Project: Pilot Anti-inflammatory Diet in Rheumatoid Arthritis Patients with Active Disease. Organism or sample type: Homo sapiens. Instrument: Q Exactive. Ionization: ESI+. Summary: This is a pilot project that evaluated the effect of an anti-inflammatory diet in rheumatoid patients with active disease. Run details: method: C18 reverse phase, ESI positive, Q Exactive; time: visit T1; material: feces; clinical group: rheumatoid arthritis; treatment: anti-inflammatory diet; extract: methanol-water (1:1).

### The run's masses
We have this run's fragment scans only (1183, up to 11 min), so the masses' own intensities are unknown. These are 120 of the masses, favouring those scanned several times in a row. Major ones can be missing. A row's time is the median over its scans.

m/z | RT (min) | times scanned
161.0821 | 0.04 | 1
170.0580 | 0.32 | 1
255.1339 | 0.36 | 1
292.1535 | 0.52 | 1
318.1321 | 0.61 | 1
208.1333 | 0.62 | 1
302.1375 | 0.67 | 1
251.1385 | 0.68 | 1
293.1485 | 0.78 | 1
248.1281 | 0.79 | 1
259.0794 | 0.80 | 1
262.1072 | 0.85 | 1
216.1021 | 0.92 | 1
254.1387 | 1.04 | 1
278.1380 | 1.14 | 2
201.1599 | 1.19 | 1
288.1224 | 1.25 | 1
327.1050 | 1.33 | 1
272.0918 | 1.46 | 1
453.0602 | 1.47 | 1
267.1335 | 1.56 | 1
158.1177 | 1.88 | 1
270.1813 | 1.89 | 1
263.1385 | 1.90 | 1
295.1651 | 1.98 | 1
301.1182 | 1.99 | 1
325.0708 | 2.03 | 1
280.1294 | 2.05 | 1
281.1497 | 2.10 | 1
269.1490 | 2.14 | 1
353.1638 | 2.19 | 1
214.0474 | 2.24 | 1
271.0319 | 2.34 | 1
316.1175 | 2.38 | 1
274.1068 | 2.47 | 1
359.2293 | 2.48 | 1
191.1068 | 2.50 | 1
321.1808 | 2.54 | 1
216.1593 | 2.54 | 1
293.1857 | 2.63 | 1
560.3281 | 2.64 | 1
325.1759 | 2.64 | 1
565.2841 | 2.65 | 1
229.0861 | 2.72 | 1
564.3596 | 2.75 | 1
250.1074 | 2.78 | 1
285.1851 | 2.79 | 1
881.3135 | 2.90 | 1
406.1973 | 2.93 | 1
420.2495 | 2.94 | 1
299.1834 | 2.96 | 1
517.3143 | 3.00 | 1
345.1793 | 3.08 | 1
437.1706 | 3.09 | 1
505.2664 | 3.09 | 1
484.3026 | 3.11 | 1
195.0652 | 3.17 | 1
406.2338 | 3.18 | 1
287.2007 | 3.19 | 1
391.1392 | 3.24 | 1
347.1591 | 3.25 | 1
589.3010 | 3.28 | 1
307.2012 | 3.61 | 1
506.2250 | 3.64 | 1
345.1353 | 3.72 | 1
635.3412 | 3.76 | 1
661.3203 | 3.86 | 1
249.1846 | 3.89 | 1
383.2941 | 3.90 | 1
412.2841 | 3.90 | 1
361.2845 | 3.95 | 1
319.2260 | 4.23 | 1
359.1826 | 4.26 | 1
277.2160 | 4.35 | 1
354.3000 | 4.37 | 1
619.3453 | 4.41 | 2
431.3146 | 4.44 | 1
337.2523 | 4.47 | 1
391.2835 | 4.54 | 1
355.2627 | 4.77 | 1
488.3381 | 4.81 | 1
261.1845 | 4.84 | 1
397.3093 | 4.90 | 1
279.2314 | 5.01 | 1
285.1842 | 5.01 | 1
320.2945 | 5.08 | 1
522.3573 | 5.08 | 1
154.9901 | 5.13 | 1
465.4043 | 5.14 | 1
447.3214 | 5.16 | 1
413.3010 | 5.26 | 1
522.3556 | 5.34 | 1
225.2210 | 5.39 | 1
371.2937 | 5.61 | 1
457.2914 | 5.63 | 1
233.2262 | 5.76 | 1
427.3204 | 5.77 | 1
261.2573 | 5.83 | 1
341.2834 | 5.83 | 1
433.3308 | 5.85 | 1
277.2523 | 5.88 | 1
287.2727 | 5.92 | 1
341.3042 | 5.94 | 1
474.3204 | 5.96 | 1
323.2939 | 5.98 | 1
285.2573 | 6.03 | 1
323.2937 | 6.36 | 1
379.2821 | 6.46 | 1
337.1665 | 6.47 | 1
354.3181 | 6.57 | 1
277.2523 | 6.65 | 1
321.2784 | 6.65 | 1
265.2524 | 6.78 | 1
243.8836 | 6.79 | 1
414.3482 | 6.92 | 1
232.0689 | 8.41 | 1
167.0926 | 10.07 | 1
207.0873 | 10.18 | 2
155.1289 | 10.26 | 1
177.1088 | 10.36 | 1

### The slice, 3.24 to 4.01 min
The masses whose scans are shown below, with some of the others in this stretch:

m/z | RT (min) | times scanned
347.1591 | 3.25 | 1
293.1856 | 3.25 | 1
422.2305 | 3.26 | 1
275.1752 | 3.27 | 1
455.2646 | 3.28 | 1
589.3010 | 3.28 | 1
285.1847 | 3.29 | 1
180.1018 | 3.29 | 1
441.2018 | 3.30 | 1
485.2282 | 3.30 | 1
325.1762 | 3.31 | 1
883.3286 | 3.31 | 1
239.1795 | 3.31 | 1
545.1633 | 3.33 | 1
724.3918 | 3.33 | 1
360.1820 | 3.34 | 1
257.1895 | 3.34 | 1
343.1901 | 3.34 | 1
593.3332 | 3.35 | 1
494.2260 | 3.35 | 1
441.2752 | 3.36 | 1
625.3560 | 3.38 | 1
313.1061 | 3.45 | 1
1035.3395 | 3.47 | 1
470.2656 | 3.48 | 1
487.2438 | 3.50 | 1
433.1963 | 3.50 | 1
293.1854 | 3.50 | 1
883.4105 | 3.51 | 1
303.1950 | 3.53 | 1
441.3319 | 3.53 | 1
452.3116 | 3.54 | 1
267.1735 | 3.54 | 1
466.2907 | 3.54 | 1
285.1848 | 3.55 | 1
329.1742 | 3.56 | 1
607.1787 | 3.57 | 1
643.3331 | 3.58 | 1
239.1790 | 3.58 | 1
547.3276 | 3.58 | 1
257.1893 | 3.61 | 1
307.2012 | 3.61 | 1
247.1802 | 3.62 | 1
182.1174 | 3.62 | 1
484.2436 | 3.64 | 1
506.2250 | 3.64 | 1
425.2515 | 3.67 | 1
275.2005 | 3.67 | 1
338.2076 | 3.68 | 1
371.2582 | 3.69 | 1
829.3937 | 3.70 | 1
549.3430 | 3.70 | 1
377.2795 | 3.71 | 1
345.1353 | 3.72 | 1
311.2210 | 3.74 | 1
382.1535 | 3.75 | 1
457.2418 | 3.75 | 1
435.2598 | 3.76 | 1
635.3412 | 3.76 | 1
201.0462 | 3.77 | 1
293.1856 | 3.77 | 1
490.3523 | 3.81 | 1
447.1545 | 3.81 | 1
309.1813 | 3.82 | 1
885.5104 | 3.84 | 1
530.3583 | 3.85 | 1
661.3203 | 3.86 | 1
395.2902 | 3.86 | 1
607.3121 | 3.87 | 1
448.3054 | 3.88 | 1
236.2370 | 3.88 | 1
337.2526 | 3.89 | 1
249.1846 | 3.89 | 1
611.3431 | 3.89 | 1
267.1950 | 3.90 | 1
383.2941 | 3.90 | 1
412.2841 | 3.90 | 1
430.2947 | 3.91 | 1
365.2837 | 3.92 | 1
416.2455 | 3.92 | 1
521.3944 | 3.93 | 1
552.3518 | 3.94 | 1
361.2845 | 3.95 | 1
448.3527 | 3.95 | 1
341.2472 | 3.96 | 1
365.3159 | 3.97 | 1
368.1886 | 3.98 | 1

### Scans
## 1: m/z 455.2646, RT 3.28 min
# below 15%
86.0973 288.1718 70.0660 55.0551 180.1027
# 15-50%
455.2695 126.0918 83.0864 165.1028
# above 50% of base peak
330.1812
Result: Likely formula C25H34N4O4 ([M+H]+, ion C25H35N4O4+). Confidence 0.76.
Assigned peaks:
55.0551 C4H7+
70.0660 C4H8N+
83.0864 C6H11+
86.0973 C5H12N+
126.0918 C7H12NO+
165.1028 C9H13N2O+
180.1027 C10H14NO2+
288.1718 C16H22N3O2+
330.1812 C18H24N3O3+
455.2695 C25H35N4O4+ (precursor)
Ranked candidates for C25H34N4O4 [M+H]+:
0.07 O=C(NC1CCCCC1)N(CCN1CCCC1)Cc1cc2cc3c(cc2[nH]c1=O)OCCO3
0.05 C=CCCCC1NC(=O)C2CCCCN2C(=O)C(Cc2ccccc2)NC(=O)C(C)NC1=O
0.88 something else

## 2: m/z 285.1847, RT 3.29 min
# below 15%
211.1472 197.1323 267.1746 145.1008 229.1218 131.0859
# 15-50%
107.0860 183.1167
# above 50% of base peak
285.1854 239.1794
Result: Ion formula C19H25O2+; adduct and structure open. Confidence 1.00.
Assigned peaks:
107.0860 C8H11+
131.0859 C10H11+
145.1008 C11H13+
183.1167 C14H15+
197.1323 C15H17+
229.1218 C15H17O2+
239.1794 C18H23+
267.1746 C19H23O+
285.1854 C19H25O2+ (precursor)

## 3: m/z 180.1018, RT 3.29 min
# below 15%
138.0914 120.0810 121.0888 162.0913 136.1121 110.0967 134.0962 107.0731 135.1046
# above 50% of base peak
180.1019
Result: Ion formula C10H14NO2+; adduct and structure open. Confidence 0.99.
Assigned peaks:
110.0967 C7H12N+
120.0810 C8H10N+
121.0888 C8H11N+•
134.0962 C9H12N+
136.1121 C9H14N+
138.0914 C8H12NO+
162.0913 C10H12NO+
180.1019 C10H14NO2+ (precursor)

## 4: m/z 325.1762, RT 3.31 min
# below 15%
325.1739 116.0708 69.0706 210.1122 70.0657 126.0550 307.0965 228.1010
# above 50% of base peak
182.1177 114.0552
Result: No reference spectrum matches. Tentative formulas, best first: C16H25N2O5+, score 0.15. By mass alone: 116.0708 C5H10NO2+, 114.0552 C5H8NO2+, 69.0706 C5H9+.

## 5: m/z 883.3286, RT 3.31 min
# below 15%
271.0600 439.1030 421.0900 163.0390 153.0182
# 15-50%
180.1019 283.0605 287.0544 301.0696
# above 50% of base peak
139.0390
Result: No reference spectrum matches. No confident formula. By mass alone: 139.0390 C7H7O3+.

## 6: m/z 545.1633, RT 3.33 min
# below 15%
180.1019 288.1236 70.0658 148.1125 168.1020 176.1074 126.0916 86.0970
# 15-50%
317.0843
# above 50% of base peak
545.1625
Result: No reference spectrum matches. Tentative formulas, best first: C19H33N2O14S+, score 0.17. By mass alone: 148.1125 C10H14N+, 126.0916 C7H12NO+, 86.0970 C5H12N+, 70.0658 C4H8N+.

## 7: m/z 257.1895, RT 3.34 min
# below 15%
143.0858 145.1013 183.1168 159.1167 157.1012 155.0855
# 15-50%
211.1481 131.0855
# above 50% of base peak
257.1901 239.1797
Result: Ion formula C18H25O+; adduct and structure open. Confidence 1.00.
Assigned peaks:
131.0855 C10H11+
143.0858 C11H11+
145.1013 C11H13+
155.0855 C12H11+
157.1012 C12H13+
159.1167 C12H15+
183.1168 C14H15+
211.1481 C16H19+
239.1797 C18H23+
257.1901 C18H25O+ (precursor)

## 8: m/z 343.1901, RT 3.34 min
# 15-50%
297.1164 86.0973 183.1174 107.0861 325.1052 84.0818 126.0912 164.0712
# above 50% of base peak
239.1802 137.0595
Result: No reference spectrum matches. No confident formula. By mass alone: 126.0912 C7H12NO+, 107.0861 C8H11+.

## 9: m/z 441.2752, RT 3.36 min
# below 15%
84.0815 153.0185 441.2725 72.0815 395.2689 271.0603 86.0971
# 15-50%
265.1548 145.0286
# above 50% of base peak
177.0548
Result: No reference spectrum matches. Tentative formulas, best first: C26H37N2O4+, score 0.73. The first would be C26H36N2O4 as [M+H]+. Under C26H37N2O4+: assigned product ions: 265.1548 C14H21N2O3+, 177.0548 C10H9O3+, 153.0185 C7H5O4+, 145.0286 C9H5O2+, 84.0815 C5H10N+.

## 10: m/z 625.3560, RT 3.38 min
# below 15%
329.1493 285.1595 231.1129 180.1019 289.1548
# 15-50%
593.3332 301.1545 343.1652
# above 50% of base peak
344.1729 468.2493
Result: Likely formula C34H48N4O7 ([M+H]+, ion C34H49N4O7+). Confidence 0.98. Class: Tetrapyrroles and derivatives.
Assigned peaks:
180.1019 C10H14NO2+
231.1129 C13H15N2O2+
285.1595 C17H21N2O2+
289.1548 C16H21N2O3+
301.1545 C17H21N2O3+
329.1493 C18H21N2O4+
343.1652 C19H23N2O4+
344.1729 C19H24N2O4+•
468.2493 C26H34N3O5+
593.3332 C33H45N4O6+

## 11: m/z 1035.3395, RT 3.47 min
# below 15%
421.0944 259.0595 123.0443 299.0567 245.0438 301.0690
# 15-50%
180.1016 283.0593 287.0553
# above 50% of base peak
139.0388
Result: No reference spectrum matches. No confident formula. By mass alone: 139.0388 C7H7O3+, 123.0443 C7H7O2+.

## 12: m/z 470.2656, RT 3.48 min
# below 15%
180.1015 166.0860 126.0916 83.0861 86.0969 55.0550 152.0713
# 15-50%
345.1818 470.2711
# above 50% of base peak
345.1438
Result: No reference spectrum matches. No confident formula. By mass alone: 126.0916 C7H12NO+, 83.0861 C6H11+.

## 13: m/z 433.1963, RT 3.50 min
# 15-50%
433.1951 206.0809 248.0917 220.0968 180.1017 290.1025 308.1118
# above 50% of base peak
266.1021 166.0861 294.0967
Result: Ion formula C22H29N2O7+; adduct and structure open. Confidence 0.98.
Assigned peaks:
166.0861 C9H12NO2+
180.1017 C10H14NO2+
206.0809 C11H12NO3+
220.0968 C12H14NO3+
248.0917 C13H14NO4+
266.1021 C13H16NO5+
290.1025 C15H16NO5+
294.0967 C14H16NO6+
433.1951 C22H29N2O7+ (precursor)

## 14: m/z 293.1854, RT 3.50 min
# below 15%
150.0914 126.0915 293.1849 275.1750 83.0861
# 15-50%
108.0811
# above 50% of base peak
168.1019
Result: Ion formula C16H25N2O3+; adduct and structure open. Confidence 0.98.
Assigned peaks:
108.0811 C7H10N+
126.0915 C7H12NO+
150.0914 C9H12NO+
168.1019 C9H14NO2+
275.1750 C16H23N2O2+
293.1849 C16H25N2O3+ (precursor)

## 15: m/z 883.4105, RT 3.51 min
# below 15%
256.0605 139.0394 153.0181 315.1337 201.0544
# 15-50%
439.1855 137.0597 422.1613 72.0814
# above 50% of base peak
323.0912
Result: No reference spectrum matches. No confident formula. By mass alone: 139.0394 C7H7O3+, 72.0814 C4H10N+.

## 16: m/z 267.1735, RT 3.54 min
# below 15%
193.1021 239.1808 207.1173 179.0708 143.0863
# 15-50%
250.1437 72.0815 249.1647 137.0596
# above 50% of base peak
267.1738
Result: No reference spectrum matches. No confident formula. Mass differences fit H2O to 249.1647. By mass alone: 143.0863 C11H11+, 72.0815 C4H10N+.

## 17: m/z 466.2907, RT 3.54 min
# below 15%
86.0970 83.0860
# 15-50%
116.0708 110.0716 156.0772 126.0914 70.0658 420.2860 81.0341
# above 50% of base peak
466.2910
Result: Tentative composition C24H40N3O6+. Confidence 0.74.
Assigned peaks:
70.0658 C4H8N+
81.0341 C5H5O+
83.0860 C6H11+
86.0970 C5H12N+
110.0716 C5H8N3+
116.0708 C5H10NO2+
126.0914 C7H12NO+
156.0772 C6H10N3O2+
420.2860 C23H38N3O4+
466.2910 C24H40N3O6+ (precursor)

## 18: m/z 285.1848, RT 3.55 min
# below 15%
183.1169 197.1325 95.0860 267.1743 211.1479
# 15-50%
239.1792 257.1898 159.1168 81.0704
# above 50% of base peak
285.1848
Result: Ion formula C19H25O2+; adduct and structure open. Confidence 1.00.
Assigned peaks:
81.0704 C6H9+
95.0860 C7H11+
159.1168 C12H15+
183.1169 C14H15+
197.1325 C15H17+
211.1479 C16H19+
239.1792 C18H23+
257.1898 C18H25O+
267.1743 C19H23O+
285.1848 C19H25O2+ (precursor)

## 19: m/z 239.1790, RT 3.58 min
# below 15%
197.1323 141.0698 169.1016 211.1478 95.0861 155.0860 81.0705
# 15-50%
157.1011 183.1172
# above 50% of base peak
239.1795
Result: Ion formula C18H23+; adduct and structure open. Confidence 1.00.
Assigned peaks:
81.0705 C6H9+
95.0861 C7H11+
141.0698 C11H9+
155.0860 C12H11+
157.1011 C12H13+
169.1016 C13H13+
183.1172 C14H15+
197.1323 C15H17+
211.1478 C16H19+
239.1795 C18H23+ (precursor)

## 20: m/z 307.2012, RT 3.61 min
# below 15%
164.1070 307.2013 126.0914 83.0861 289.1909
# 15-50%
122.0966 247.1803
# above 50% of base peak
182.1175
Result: Tentative composition C17H27N2O3+. Confidence 0.51.
Assigned peaks:
83.0861 C6H11+
122.0966 C8H12N+
126.0914 C7H12NO+
164.1070 C10H14NO+
182.1175 C10H16NO2+
247.1803 C15H23N2O+
307.2013 C17H27N2O3+ (precursor)

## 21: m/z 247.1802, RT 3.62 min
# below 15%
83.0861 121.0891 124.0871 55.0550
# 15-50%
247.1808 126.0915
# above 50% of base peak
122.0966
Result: Ion formula C15H23N2O+; adduct and structure open. Confidence 0.98.
Assigned peaks:
55.0550 C4H7+
83.0861 C6H11+
122.0966 C8H12N+
126.0915 C7H12NO+
247.1808 C15H23N2O+ (precursor)

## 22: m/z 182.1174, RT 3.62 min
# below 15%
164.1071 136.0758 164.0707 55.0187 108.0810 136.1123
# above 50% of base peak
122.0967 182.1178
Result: Ion formula C10H16NO2+; adduct and structure open. Confidence 1.00.
Assigned peaks:
122.0967 C8H12N+
136.0758 C8H10NO+
164.1071 C10H14NO+
182.1178 C10H16NO2+ (precursor)

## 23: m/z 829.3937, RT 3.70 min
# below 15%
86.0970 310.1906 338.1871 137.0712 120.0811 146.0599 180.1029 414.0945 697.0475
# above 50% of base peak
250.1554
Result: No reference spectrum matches. No confident formula. By mass alone: 137.0712 C7H9N2O+, 120.0811 C8H10N+, 86.0970 C5H12N+.

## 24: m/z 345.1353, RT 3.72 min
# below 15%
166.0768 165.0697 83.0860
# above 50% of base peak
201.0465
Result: Likely De(carboxymethoxy) cetirizine acetic acid, O=C(O)CN1CCN(C(c2ccccc2)c2ccc(Cl)cc2)CC1 (C19H21ClN2O2, [M+H]+). Confidence 0.74. Class: Benzene and substituted derivatives.
Assigned peaks:
201.0465 C13H10Cl+ (piece *C(c1ccccc1)c1ccc(Cl)cc1)
Ranked candidates for C19H21ClN2O2 [M+H]+:
0.74 De(carboxymethoxy) cetirizine acetic acid, O=C(O)CN1CCN(C(c2ccccc2)c2ccc(Cl)cc2)CC1
0.26 something else

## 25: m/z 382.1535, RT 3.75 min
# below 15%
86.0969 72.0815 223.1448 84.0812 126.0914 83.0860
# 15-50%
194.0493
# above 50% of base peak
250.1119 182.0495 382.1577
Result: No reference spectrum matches. No confident formula. Mass differences fit C5H8O4 to 250.1119. By mass alone: 86.0969 C5H12N+, 72.0815 C4H10N+.

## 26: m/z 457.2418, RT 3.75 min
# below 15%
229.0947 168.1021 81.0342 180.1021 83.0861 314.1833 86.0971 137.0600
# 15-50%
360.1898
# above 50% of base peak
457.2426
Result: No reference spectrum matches. No confident formula. By mass alone: 137.0600 C8H9O2+, 86.0971 C5H12N+, 83.0861 C6H11+, 81.0342 C5H5O+.

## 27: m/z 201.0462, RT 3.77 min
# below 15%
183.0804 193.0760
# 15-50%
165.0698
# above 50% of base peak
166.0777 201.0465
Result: Ion formula C13H10Cl+; adduct and structure open. Confidence 1.00. Class: Benzene and substituted derivatives.
Assigned peaks:
165.0698 C13H9+
166.0777 C13H10+•
201.0465 C13H10Cl+ (precursor)

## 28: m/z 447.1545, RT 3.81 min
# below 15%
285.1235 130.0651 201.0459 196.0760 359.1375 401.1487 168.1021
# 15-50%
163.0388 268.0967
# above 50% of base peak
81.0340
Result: Likely formula C25H22N2O6 ([M+H]+, ion C25H23N2O6+). Confidence 0.98. Class: Carboxylic acids and derivatives.
Assigned peaks:
81.0340 C5H5O+
130.0651 C9H8N+
163.0388 C9H7O3+
168.1021 C9H14NO2+
196.0760 C13H10NO+
268.0967 C16H14NO3+
285.1235 C16H17N2O3+
401.1487 C24H21N2O4+
Ranked candidates for C25H22N2O6 [M+H]+:
0.22 O=C(O)C(Cc1c[nH]c2ccccc12)N(Cc1ccco1)C(=O)C=Cc1ccc(O)c(O)c1 (in silico)
0.78 something else

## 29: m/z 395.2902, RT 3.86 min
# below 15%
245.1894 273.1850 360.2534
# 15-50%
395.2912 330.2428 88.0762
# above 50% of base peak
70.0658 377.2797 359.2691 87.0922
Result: Likely formula C22H38N2O4 ([M+H]+, ion C22H39N2O4+). Confidence 0.84.
Assigned peaks:
70.0658 C4H8N+
87.0922 C4H11N2+
88.0762 C4H10NO+
330.2428 C21H32NO2+
359.2691 C22H35N2O2+
360.2534 C22H34NO3+
377.2797 C22H37N2O3+
395.2912 C22H39N2O4+ (precursor)

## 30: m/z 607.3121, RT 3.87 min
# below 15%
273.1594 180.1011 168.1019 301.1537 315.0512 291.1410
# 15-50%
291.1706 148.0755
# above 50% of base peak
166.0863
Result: Ion formula C33H43N4O7+; adduct and structure open. Confidence 0.97. Class: Tetrapyrroles and derivatives.
Assigned peaks:
148.0755 C9H10NO+
166.0863 C9H12NO2+
273.1594 C16H21N2O2+
291.1706 C16H23N2O3+

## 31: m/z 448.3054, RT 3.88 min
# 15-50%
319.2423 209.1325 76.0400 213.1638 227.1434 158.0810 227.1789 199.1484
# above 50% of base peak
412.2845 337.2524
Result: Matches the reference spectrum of glycocholic acid. Formula C26H43NO6, ion [M+H-H2O]+, structure CC(CCC(O)=NCC(=O)O)C1CCC2C3C(O)CC4CC(O)CCC4(C)C3CC(O)C12C.
Assigned peaks:
76.0400 C2H6NO2+
158.0810 C7H12NO3+ (piece *C(C)CCC(O)=NCC(=O)O)
199.1484 C15H19+
209.1325 C16H17+
213.1638 C16H21+
227.1434 C16H19O+
227.1789 C17H23+
319.2423 C24H31+
337.2524 C24H33O+
412.2845 C26H38NO3+

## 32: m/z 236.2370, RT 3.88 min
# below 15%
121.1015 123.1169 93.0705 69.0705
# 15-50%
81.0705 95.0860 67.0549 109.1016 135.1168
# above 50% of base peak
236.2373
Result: Likely formula C16H29N ([M+H]+, ion C16H30N+). Confidence 0.81.
Assigned peaks:
67.0549 C5H7+
69.0705 C5H9+
81.0705 C6H9+
93.0705 C7H9+
95.0860 C7H11+
109.1016 C8H13+
121.1015 C9H13+
123.1169 C9H15+
135.1168 C10H15+
236.2373 C16H30N+ (precursor)
Ranked candidates for C16H29N [M+H]+:
0.12 CCCCC=CC=CC=CCCCCCCN (in silico)
0.88 something else

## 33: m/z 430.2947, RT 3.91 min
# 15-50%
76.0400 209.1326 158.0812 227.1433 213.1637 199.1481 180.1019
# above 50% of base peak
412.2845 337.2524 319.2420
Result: Comes out with scan 31, and the two masses fit one molecule, C26H43NO6, as [M+H-H2O]+ there and [M+H-2H2O]+ here. So this ion is probably C26H40NO4+.
Assigned peaks:
76.0400 C2H6NO2+
158.0812 C7H12NO3+
180.1019 C10H14NO2+
199.1481 C15H19+
209.1326 C16H17+
213.1637 C16H21+
227.1433 C16H19O+
319.2420 C24H31+
337.2524 C24H33O+
412.2845 C26H38NO3+

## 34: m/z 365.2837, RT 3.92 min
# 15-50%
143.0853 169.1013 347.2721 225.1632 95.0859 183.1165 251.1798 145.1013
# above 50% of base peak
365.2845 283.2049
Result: Ion formula C26H37O+; adduct and structure open. Confidence 0.99.
Assigned peaks:
95.0859 C7H11+
143.0853 C11H11+
145.1013 C11H13+
169.1013 C13H13+
183.1165 C14H15+
225.1632 C17H21+
251.1798 C19H23+
365.2845 C26H37O+ (precursor)

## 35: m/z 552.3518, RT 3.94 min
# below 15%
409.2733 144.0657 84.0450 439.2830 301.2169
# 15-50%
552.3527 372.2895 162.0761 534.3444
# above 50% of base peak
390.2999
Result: Tentative composition C30H50NO8+. Confidence 0.77.
Assigned peaks:
84.0450 C4H6NO+
144.0657 C6H10NO3+
162.0761 C6H12NO4+
301.2169 C20H29O2+
372.2895 C24H38NO2+
390.2999 C24H40NO3+
409.2733 C27H37O3+
534.3444 C30H48NO7+
552.3527 C30H50NO8+ (precursor)

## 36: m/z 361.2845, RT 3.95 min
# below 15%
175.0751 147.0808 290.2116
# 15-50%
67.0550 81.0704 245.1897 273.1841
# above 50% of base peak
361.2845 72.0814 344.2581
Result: Ion formula C22H37N2O2+; adduct and structure open. Confidence 0.99.
Assigned peaks:
67.0550 C5H7+
72.0814 C4H10N+
81.0704 C6H9+
147.0808 C10H11O+
175.0751 C11H11O2+
245.1897 C17H25O+
290.2116 C18H28NO2+
344.2581 C22H34NO2+
361.2845 C22H37N2O2+ (precursor)

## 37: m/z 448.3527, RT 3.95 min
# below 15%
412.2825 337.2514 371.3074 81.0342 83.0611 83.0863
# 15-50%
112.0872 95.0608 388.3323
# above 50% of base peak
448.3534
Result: Tentative composition C26H46N3O3+. Confidence 0.54.
Assigned peaks:
81.0342 C5H5O+
83.0611 C4H7N2+
83.0863 C6H11+
95.0608 C5H7N2+
112.0872 C5H10N3+
371.3074 C24H39N2O+
388.3323 C24H42N3O+
448.3534 C26H46N3O3+ (precursor)

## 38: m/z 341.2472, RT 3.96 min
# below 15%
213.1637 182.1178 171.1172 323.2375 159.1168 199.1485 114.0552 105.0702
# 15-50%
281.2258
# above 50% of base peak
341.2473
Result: Ion formula C23H33O2+; adduct and structure open. Confidence 1.00.
Assigned peaks:
105.0702 C8H9+
159.1168 C12H15+
171.1172 C13H15+
199.1485 C15H19+
213.1637 C16H21+
281.2258 C21H29+
323.2375 C23H31O+
341.2473 C23H33O2+ (precursor)

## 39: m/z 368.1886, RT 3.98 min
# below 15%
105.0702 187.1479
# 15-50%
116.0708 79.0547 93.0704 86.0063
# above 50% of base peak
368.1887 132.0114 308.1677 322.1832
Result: Likely formula C19H29NO4S ([M+H]+, ion C19H30NO4S+). Confidence 0.89.
Assigned peaks:
79.0547 C6H7+
86.0063 C3H4NS+
93.0704 C7H9+
105.0702 C8H9+
116.0708 C5H10NO2+
132.0114 C4H6NO2S+
187.1479 C14H19+
308.1677 C17H26NO2S+
322.1832 C18H28NO2S+
368.1887 C19H30NO4S+ (precursor)

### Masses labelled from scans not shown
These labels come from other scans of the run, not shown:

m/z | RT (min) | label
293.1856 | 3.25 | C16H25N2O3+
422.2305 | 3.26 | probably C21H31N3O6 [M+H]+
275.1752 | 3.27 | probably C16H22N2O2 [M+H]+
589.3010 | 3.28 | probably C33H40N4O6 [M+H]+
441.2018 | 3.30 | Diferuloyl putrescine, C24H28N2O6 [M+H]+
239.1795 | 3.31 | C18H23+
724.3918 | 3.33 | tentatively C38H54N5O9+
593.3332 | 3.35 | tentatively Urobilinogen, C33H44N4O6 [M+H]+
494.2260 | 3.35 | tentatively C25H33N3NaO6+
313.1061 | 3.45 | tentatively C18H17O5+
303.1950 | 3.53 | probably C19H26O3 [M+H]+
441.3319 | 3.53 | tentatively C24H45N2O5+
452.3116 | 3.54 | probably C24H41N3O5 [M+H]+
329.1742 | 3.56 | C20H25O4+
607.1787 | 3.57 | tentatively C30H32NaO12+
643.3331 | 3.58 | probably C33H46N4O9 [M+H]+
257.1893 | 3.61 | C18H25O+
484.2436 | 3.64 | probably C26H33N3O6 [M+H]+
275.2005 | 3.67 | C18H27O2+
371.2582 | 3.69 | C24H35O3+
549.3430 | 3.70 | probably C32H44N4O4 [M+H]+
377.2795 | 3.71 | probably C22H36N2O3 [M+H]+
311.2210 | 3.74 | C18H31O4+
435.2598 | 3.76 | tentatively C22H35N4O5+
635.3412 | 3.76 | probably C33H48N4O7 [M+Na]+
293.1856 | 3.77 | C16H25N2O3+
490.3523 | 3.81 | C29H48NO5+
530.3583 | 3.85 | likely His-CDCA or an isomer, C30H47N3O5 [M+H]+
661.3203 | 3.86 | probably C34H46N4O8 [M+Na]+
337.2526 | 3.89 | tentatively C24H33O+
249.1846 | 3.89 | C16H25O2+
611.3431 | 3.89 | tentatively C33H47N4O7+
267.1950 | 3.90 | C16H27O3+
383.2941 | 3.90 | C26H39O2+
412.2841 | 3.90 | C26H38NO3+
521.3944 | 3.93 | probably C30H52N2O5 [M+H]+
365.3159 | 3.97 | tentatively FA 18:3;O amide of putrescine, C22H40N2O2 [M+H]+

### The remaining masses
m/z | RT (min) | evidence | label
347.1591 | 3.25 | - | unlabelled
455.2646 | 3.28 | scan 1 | probably C25H34N4O4 [M+H]+
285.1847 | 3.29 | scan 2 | C19H25O2+
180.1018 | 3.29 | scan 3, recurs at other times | C10H14NO2+ (perhaps background, or a peak's tail)
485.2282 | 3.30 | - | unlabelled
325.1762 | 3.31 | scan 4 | unlabelled
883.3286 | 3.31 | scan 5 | unlabelled
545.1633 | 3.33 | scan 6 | unlabelled
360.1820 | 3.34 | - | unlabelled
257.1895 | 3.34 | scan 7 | C18H25O+
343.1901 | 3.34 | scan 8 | unlabelled
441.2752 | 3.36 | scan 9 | unlabelled
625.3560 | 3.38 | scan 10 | probably C34H48N4O7 [M+H]+
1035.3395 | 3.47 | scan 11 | unlabelled
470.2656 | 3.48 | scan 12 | unlabelled
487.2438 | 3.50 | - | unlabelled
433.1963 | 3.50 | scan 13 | C22H29N2O7+
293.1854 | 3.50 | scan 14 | C16H25N2O3+
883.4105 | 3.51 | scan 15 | unlabelled
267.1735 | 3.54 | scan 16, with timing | probably [M+H-2H2O]+ of the molecule that gives 303.1950 (C19H26O3)
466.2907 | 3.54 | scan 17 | tentatively C24H40N3O6+
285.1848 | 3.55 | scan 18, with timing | probably [M+H-H2O]+ of the molecule that gives 303.1950 (C19H26O3)
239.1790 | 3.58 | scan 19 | C18H23+
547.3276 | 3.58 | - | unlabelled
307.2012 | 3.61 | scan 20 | tentatively C17H27N2O3+
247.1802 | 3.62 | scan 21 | C15H23N2O+
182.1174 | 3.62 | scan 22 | C10H16NO2+
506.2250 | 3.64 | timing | probably [M+Na]+ of the molecule that gives 484.2436 (C26H33N3O6)
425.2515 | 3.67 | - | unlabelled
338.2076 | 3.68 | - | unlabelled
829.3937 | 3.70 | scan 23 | unlabelled
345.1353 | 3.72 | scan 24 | likely De(carboxymethoxy) cetirizine acetic acid, C19H21ClN2O2 [M+H]+
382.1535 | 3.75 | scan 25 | unlabelled
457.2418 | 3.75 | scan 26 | unlabelled
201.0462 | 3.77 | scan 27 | C13H10Cl+
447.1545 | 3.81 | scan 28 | probably C25H22N2O6 [M+H]+
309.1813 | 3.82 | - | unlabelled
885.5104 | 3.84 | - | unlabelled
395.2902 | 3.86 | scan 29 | probably C22H38N2O4 [M+H]+
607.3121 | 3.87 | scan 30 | C33H43N4O7+
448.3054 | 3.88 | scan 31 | putatively glycocholic acid, C26H43NO6 [M+H-H2O]+
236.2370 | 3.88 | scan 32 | probably C16H29N [M+H]+
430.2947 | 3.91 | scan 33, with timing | probably [M+H-2H2O]+ of the molecule that gives 448.3054 (putatively glycocholic acid)
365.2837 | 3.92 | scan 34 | C26H37O+
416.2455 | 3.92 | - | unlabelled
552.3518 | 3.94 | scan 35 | tentatively C30H50NO8+
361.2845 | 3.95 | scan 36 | C22H37N2O2+
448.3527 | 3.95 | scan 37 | tentatively C26H46N3O3+
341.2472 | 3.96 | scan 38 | C23H33O2+
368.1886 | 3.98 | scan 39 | probably C19H29NO4S [M+H]+

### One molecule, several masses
- At 3.53 min, 3 masses probably come from one molecule, C19H26O3: 303.1950 [M+H]+, 285.1848 [M+H-H2O]+ and 267.1735 [M+H-2H2O]+.
- At 3.64 min, 2 masses probably come from one molecule, C26H33N3O6: 484.2436 [M+H]+ and 506.2250 [M+Na]+.
- At 3.88 min, 2 masses probably come from one molecule, putatively glycocholic acid (C26H43NO6): 448.3054 [M+H-H2O]+ and 430.2947 [M+H-2H2O]+.